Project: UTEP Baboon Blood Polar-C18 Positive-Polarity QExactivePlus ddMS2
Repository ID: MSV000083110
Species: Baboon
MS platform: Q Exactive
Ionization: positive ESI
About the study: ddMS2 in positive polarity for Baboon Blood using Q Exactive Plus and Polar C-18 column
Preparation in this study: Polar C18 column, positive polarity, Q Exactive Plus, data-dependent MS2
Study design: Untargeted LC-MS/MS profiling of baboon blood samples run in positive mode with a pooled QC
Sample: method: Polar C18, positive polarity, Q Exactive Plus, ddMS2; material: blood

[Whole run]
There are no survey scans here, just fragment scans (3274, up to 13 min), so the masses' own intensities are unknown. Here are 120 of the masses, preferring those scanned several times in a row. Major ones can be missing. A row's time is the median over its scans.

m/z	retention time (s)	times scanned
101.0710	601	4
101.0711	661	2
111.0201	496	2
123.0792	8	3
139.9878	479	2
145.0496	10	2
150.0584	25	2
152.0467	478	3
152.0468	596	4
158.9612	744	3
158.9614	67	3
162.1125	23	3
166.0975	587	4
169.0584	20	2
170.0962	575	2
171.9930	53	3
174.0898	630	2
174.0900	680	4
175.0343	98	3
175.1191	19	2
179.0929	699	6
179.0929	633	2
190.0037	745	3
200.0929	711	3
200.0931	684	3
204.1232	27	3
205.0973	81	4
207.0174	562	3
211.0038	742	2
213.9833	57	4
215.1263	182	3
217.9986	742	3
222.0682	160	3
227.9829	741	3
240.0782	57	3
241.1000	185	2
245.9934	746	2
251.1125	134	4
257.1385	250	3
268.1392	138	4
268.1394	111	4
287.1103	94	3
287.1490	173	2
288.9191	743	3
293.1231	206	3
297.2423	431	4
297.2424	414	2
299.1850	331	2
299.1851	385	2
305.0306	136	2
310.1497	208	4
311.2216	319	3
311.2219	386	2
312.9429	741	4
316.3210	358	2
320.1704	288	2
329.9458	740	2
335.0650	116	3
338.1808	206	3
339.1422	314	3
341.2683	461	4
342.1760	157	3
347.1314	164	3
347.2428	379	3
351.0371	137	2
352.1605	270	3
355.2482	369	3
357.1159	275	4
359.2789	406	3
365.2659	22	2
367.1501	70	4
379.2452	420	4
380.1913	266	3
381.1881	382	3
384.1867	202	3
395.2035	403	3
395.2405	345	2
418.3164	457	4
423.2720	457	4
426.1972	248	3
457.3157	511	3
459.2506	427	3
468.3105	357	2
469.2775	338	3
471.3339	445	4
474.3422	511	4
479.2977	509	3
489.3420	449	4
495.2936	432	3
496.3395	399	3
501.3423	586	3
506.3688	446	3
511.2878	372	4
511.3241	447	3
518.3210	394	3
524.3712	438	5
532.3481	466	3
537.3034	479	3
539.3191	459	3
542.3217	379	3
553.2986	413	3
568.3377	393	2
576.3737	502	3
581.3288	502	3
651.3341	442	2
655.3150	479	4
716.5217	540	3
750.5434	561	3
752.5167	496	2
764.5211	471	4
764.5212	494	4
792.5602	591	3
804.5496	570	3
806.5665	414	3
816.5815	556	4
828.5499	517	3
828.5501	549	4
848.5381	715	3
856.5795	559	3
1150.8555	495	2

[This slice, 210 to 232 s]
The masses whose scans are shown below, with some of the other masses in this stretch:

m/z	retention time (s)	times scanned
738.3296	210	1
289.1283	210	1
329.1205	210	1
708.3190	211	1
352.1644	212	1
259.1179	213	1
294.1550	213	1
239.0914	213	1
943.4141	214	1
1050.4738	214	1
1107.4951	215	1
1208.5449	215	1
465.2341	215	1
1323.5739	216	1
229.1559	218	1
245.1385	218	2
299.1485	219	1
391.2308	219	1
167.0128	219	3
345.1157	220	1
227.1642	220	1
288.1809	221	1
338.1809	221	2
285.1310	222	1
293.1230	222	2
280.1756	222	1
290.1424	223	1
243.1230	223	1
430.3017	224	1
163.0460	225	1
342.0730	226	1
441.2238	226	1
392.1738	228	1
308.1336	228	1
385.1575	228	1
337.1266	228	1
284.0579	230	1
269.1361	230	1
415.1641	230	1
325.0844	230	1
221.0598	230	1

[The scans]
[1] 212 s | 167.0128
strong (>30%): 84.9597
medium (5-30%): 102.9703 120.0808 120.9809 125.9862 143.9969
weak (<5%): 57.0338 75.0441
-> Likely inorganic or metal-containing ion.

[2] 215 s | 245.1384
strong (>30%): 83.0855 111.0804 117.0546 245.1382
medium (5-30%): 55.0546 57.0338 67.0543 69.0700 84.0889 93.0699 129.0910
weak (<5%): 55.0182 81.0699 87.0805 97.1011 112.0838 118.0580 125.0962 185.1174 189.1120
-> Ion formula C12H21O5+; adduct and structure open.
Fragment ions:
- m/z 55.0182 C3H3O+
- m/z 55.0546 C4H7+
- m/z 57.0338 C3H5O+
- m/z 67.0543 C5H7+
- m/z 69.0700 C5H9+
- m/z 83.0855 C6H11+
- m/z 93.0699 C7H9+
- m/z 111.0804 C7H11O+
- m/z 117.0546 C5H9O3+
- m/z 129.0910 C7H13O2+
- m/z 245.1382 C12H21O5+ precursor

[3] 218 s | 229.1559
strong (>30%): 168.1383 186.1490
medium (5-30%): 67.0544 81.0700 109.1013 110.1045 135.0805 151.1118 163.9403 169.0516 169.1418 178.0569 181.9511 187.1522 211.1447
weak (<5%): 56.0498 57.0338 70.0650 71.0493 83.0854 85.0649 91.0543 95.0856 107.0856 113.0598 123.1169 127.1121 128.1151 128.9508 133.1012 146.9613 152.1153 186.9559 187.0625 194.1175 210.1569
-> Likely formula C11H20N2O3 ([M+H]+, ion C11H21N2O3+).
Fragment ions:
- m/z 56.0498 C3H6N+
- m/z 67.0544 C5H7+
- m/z 81.0700 C6H9+
- m/z 107.0856 C8H11+
- m/z 109.1013 C8H13+
- m/z 113.0598 C6H9O2+
- m/z 133.1012 C10H13+
- m/z 135.0805 C9H11O+
- m/z 151.1118 C10H15O+
- m/z 168.1383 C10H18NO+
- m/z 186.1490 C10H20NO2+
- m/z 211.1447 C11H19N2O2+

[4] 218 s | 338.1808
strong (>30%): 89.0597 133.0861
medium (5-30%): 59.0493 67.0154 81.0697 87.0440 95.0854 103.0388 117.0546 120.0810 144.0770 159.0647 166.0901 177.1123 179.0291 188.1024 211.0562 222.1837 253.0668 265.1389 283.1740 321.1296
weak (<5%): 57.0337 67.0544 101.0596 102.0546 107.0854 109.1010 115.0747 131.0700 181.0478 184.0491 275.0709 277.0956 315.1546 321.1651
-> Best ion formula, uncertain: C14H28NO8+.
Fragment ions:
- m/z 59.0493 C3H7O+
- m/z 81.0697 C6H9+
- m/z 87.0440 C4H7O2+
- m/z 89.0597 C4H9O2+
- m/z 95.0854 C7H11+
- m/z 103.0388 C4H7O3+
- m/z 107.0854 C8H11+
- m/z 117.0546 C5H9O3+
- m/z 120.0810 C8H10N+
- m/z 133.0861 C6H13O3+
- m/z 159.0647 C7H11O4+
- m/z 177.1123 C8H17O4+
- m/z 283.1740 C12H27O7+

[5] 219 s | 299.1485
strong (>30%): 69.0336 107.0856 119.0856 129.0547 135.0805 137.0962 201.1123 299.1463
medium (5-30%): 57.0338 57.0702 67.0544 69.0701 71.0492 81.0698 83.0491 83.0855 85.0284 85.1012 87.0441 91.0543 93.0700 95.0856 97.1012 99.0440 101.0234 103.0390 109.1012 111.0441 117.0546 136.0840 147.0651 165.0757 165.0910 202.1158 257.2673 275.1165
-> Losses from the precursor: C6H10O5 to 137.0962, C6H12O6 to 119.0856. Candidate ion formulas, none certain: C15H23O6+ 0.84. If right, neutral C15H22O6, [M+H]+. Assuming C15H23O6+: peaks explained: 201.1123 C10H17O4+, 165.0910 C10H13O2+, 165.0757 C6H13O5+, 147.0651 C6H11O4+, 137.0962 C9H13O+, 135.0805 C9H11O+, 129.0547 C6H9O3+, 119.0856 C9H11+, 117.0546 C5H9O3+, 111.0441 C6H7O2+, 109.1012 C8H13+, 107.0856 C8H11+, 103.0390 C4H7O3+, 101.0234 C4H5O3+, 99.0440 C5H7O2+, 97.1012 C7H13+, 95.0856 C7H11+, 93.0700 C7H9+, 91.0543 C7H7+, 87.0441 C4H7O2+, 85.1012 C6H13+, 85.0284 C4H5O2+, 83.0855 C6H11+, 83.0491 C5H7O+, 81.0698 C6H9+, 71.0492 C4H7O+, 69.0701 C5H9+, 69.0336 C4H5O+, 67.0544 C5H7+, 57.0702 C4H9+, 57.0338 C3H5O+. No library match.

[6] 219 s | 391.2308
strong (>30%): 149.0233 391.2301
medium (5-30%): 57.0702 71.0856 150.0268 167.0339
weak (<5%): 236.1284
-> Best ion formula, uncertain: C17H36NaO8+. This ion alone may not settle the call.

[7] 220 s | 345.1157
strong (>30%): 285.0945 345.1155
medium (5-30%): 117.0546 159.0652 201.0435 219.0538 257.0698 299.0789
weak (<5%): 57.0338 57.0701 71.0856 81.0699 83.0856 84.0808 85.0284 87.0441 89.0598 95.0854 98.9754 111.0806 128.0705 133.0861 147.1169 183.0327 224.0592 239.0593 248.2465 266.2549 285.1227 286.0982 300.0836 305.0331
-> Best ion formula, uncertain: C13H22NaO9+. The call may need more than this one scan.
Fragment ions:
- m/z 57.0338 C3H5O+
- m/z 81.0699 C6H9+
- m/z 83.0856 C6H11+
- m/z 85.0284 C4H5O2+
- m/z 89.0598 C4H9O2+
- m/z 95.0854 C7H11+
- m/z 117.0546 C5H9O3+
- m/z 147.1169 C11H15+
- m/z 159.0652 C7H11O4+
- m/z 285.0945 C11H18NaO7+
- m/z 345.1155 C13H22NaO9+ precursor

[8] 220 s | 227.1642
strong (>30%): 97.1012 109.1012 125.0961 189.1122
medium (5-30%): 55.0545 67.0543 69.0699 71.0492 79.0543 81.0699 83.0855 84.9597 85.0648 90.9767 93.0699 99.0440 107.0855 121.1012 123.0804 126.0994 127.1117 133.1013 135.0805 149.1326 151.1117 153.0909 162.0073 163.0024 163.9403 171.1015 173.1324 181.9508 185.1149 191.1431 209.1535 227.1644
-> Ion formula C13H23O3+; adduct and structure open.
Fragment ions:
- m/z 55.0545 C4H7+
- m/z 67.0543 C5H7+
- m/z 69.0699 C5H9+
- m/z 71.0492 C4H7O+
- m/z 79.0543 C6H7+
- m/z 81.0699 C6H9+
- m/z 83.0855 C6H11+
- m/z 85.0648 C5H9O+
- m/z 93.0699 C7H9+
- m/z 97.1012 C7H13+
- m/z 99.0440 C5H7O2+
- m/z 107.0855 C8H11+
- m/z 109.1012 C8H13+
- m/z 121.1012 C9H13+
- m/z 123.0804 C8H11O+
- m/z 125.0961 C8H13O+
- m/z 127.1117 C8H15O+
- m/z 133.1013 C10H13+
- m/z 149.1326 C11H17+
- m/z 151.1117 C10H15O+
- m/z 153.0909 C9H13O2+
- m/z 171.1015 C9H15O3+
- m/z 173.1324 C13H17+
- m/z 191.1431 C13H19O+
- m/z 209.1535 C13H21O2+
- m/z 227.1644 C13H23O3+ precursor

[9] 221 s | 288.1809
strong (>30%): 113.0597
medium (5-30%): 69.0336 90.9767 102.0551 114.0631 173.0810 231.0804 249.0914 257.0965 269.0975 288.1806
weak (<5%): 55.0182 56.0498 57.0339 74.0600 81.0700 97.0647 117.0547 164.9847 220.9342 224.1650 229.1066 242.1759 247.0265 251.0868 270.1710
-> Best ion formula, uncertain: C14H26NO5+. The call may need more than this one scan.
Fragment ions:
- m/z 57.0339 C3H5O+
- m/z 69.0336 C4H5O+
- m/z 113.0597 C6H9O2+
- m/z 173.0810 C8H13O4+
- m/z 288.1806 C14H26NO5+ precursor

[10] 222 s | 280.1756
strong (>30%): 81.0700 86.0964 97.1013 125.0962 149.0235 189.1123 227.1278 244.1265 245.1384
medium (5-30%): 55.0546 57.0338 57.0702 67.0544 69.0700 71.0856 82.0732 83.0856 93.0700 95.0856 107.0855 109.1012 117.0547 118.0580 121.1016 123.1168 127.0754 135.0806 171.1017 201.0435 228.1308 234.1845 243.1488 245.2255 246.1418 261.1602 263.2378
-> Best ion formula, uncertain: C12H26NO6+.
Fragment ions:
- m/z 55.0546 C4H7+
- m/z 57.0338 C3H5O+
- m/z 57.0702 C4H9+
- m/z 67.0544 C5H7+
- m/z 69.0700 C5H9+
- m/z 71.0856 C5H11+
- m/z 81.0700 C6H9+
- m/z 83.0856 C6H11+
- m/z 86.0964 C5H12N+
- m/z 93.0700 C7H9+
- m/z 95.0856 C7H11+
- m/z 97.1013 C7H13+
- m/z 107.0855 C8H11+
- m/z 109.1012 C8H13+
- m/z 117.0547 C5H9O3+
- m/z 121.1016 C9H13+
- m/z 123.1168 C9H15+
- m/z 125.0962 C8H13O+
- m/z 127.0754 C7H11O2+
- m/z 135.0806 C9H11O+
- m/z 171.1017 C9H15O3+
- m/z 189.1123 C9H17O4+
- m/z 227.1278 C12H19O4+
- m/z 245.1384 C12H21O5+

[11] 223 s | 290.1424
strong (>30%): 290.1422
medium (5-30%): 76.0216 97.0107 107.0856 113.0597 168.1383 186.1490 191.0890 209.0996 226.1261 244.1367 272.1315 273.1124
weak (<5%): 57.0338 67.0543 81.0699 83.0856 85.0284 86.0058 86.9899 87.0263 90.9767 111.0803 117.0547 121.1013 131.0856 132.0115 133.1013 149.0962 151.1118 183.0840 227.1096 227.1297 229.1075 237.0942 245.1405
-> Likely formula C13H23NO4S ([M+H]+, ion C13H24NO4S+). Class: Carboxylic acids and derivatives.
Fragment ions:
- m/z 57.0338 C3H5O+
- m/z 67.0543 C5H7+
- m/z 76.0216 C2H6NS+
- m/z 81.0699 C6H9+
- m/z 83.0856 C6H11+
- m/z 85.0284 C4H5O2+
- m/z 86.0058 C3H4NS+
- m/z 86.9899 C3H3OS+
- m/z 87.0263 C4H7S+
- m/z 97.0107 C5H5S+
- m/z 107.0856 C8H11+
- m/z 111.0803 C7H11O+
- m/z 113.0597 C6H9O2+
- m/z 117.0547 C5H9O3+
- m/z 121.1013 C9H13+
- m/z 131.0856 C10H11+
- m/z 132.0115 C4H6NO2S+
- m/z 133.1013 C10H13+
- m/z 149.0962 C10H13O+
- m/z 151.1118 C10H15O+
- m/z 168.1383 C10H18NO+
- m/z 183.0840 C10H15OS+
- m/z 186.1490 C10H20NO2+
- m/z 191.0890 C12H15S+
- m/z 209.0996 C12H17OS+
- m/z 226.1261 C12H20NOS+
- m/z 227.1096 C12H19O2S+
- m/z 237.0942 C13H17O2S+
- m/z 244.1367 C12H22NO2S+
- m/z 272.1315 C13H22NO3S+
- m/z 290.1422 C13H24NO4S+ precursor
Ranked candidates for C13H23NO4S [M+H]+:
- O=C(O)CCCCCCCCC1NC(C(=O)O)CS1 (in silico) (18%)
- none of these (82%)

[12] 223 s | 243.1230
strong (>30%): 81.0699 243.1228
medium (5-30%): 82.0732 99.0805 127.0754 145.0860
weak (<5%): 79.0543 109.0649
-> Ion formula C12H19O5+; adduct and structure open.
Fragment ions:
- m/z 81.0699 C6H9+
- m/z 99.0805 C6H11O+
- m/z 127.0754 C7H11O2+
- m/z 145.0860 C7H13O3+
- m/z 243.1228 C12H19O5+ precursor

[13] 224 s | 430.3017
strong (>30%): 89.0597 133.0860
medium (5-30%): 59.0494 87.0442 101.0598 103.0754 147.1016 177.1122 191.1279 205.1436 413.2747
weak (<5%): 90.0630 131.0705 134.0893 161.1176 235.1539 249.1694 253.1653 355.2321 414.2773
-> Likely formula C19H40O9 ([M+NH4]+, ion C19H44NO9+). Class: Organooxygen compounds.
Fragment ions:
- m/z 59.0494 C3H7O+
- m/z 87.0442 C4H7O2+
- m/z 89.0597 C4H9O2+
- m/z 101.0598 C5H9O2+
- m/z 103.0754 C5H11O2+
- m/z 133.0860 C6H13O3+
- m/z 147.1016 C7H15O3+
- m/z 177.1122 C8H17O4+
- m/z 191.1279 C9H19O4+
- m/z 205.1436 C10H21O4+
- m/z 413.2747 C19H41O9+

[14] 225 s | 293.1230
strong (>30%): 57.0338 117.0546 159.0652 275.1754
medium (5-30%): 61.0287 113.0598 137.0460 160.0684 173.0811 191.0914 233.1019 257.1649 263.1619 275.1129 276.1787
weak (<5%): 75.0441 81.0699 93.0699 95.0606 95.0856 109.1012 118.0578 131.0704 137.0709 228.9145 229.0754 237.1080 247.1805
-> Likely formula C12H20O8 ([M+H]+, ion C12H21O8+). Class: Glycerolipids.
Fragment ions:
- m/z 57.0338 C3H5O+
- m/z 61.0287 C2H5O2+
- m/z 95.0856 C7H11+
- m/z 113.0598 C6H9O2+
- m/z 117.0546 C5H9O3+
- m/z 159.0652 C7H11O4+
- m/z 173.0811 C8H13O4+
- m/z 191.0914 C8H15O5+
- m/z 233.1019 C10H17O6+
- m/z 275.1129 C12H19O7+
Ranked candidates for C12H20O8 [M+H]+:
- [3-(2,3-diacetyloxypropoxy)-2-hydroxypropyl] acetate, CC(=O)OCC(O)COCC(COC(C)=O)OC(C)=O (18%)
- CC(=O)OCC(COCC(CO)OC(C)=O)OC(C)=O (15%)
- [2-(2,3-diacetyloxypropoxy)-3-hydroxypropyl] acetate, CC(=O)OCC(CO)OCC(COC(C)=O)OC(C)=O (10%)
- none of these (57%)

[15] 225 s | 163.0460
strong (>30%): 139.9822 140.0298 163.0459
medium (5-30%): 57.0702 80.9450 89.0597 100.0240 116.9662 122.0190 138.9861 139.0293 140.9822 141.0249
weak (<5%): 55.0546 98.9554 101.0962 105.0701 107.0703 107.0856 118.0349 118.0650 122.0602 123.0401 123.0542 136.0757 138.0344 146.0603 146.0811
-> Fragments with one fitting formula: 89.0597 C4H9O2+. Formula: undetermined. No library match.

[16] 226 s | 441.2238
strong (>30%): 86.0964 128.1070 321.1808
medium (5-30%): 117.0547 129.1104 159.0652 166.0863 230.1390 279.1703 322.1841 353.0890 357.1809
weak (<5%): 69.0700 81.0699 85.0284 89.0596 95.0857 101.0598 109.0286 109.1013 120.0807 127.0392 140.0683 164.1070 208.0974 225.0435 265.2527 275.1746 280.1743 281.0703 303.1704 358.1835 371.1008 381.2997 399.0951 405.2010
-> Likely formula C21H32N2O8 ([M+H]+, ion C21H33N2O8+). Class: Carboxylic acids and derivatives.
Fragment ions:
- m/z 86.0964 C5H12N+
- m/z 89.0596 C4H9O2+
- m/z 109.0286 C6H5O2+
- m/z 117.0547 C5H9O3+
- m/z 120.0807 C8H10N+
- m/z 128.1070 C7H14NO+
- m/z 159.0652 C7H11O4+
- m/z 164.1070 C10H14NO+
- m/z 166.0863 C9H12NO2+
- m/z 208.0974 C11H14NO3+
- m/z 230.1390 C11H20NO4+
- m/z 275.1746 C16H23N2O2+
- m/z 279.1703 C15H23N2O3+
- m/z 321.1808 C17H25N2O4+
- m/z 357.1809 C20H25N2O4+
Ranked candidates for C21H32N2O8 [M+H]+:
- CC(C)CC(NC1OC(CO)C(O)C(O)C1O)C(=O)NC(Cc1ccccc1)C(=O)O (in silico) (11%)
- none of these (89%)

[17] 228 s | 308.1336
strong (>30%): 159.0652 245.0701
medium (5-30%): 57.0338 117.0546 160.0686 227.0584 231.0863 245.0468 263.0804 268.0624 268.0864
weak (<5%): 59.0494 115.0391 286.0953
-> Likely formula C12H18O8 ([M+NH4]+, ion C12H22NO8+). This ion alone may not settle the call.
Fragment ions:
- m/z 57.0338 C3H5O+
- m/z 117.0546 C5H9O3+
- m/z 159.0652 C7H11O4+
- m/z 231.0863 C10H15O6+

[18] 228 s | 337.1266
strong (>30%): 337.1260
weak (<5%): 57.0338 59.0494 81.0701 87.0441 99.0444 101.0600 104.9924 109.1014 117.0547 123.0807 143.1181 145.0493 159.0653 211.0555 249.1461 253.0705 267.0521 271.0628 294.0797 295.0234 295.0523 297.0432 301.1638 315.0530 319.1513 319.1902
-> Fragments with one fitting formula: 159.0653 C7H11O4+, 143.1181 C7H15N2O+, 123.0807 C8H11O+, 117.0547 C5H9O3+, 109.1014 C8H13+, 101.0600 C5H9O2+, 99.0444 C5H7O2+, 87.0441 C4H7O2+, 81.0701 C6H9+, 59.0494 C3H7O+, 57.0338 C3H5O+. Formula: undetermined. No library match.

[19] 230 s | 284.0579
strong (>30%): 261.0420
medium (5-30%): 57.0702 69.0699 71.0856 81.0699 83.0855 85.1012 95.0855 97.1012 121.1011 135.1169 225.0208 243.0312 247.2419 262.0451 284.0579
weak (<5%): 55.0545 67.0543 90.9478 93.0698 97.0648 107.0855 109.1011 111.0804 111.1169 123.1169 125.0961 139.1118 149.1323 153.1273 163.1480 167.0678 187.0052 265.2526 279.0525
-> Likely metal adduct ion.

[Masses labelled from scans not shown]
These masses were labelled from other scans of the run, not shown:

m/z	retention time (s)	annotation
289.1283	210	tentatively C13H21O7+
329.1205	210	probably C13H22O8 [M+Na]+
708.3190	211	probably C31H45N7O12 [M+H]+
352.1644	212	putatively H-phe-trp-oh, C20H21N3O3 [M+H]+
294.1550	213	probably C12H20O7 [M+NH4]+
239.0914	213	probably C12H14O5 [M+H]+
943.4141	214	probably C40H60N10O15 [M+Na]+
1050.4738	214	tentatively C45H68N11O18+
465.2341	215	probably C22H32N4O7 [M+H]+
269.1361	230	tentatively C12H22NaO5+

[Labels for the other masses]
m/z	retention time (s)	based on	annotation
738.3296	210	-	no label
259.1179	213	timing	probably [M+H-H2O]+ of the molecule that gives 294.1550 (C12H20O7)
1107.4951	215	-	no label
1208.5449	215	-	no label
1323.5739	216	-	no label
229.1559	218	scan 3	probably C11H20N2O3 [M+H]+
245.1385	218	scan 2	C12H21O5+
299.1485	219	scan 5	no label
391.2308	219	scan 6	tentatively C17H36NaO8+
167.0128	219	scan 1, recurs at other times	probably an inorganic or metal-containing ion (perhaps background, or a peak's tail)
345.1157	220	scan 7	tentatively C13H22NaO9+
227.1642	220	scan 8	C13H23O3+
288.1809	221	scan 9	tentatively C14H26NO5+
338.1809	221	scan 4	tentatively C14H28NO8+
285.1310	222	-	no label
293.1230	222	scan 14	probably C12H20O8 [M+H]+
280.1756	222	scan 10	tentatively C12H26NO6+
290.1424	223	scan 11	probably C13H23NO4S [M+H]+
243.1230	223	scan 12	C12H19O5+
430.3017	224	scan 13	probably C19H40O9 [M+NH4]+
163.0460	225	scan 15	no label
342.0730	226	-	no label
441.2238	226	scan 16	probably C21H32N2O8 [M+H]+
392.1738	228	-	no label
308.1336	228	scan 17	probably C12H18O8 [M+NH4]+
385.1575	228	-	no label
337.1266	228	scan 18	no label
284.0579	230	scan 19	probably a metal adduct ion
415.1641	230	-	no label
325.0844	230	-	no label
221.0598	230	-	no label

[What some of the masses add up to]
- At 213 s, 2 masses probably come from one molecule, C12H20O7: 294.1550 [M+NH4]+ and 259.1179 [M+H-H2O]+.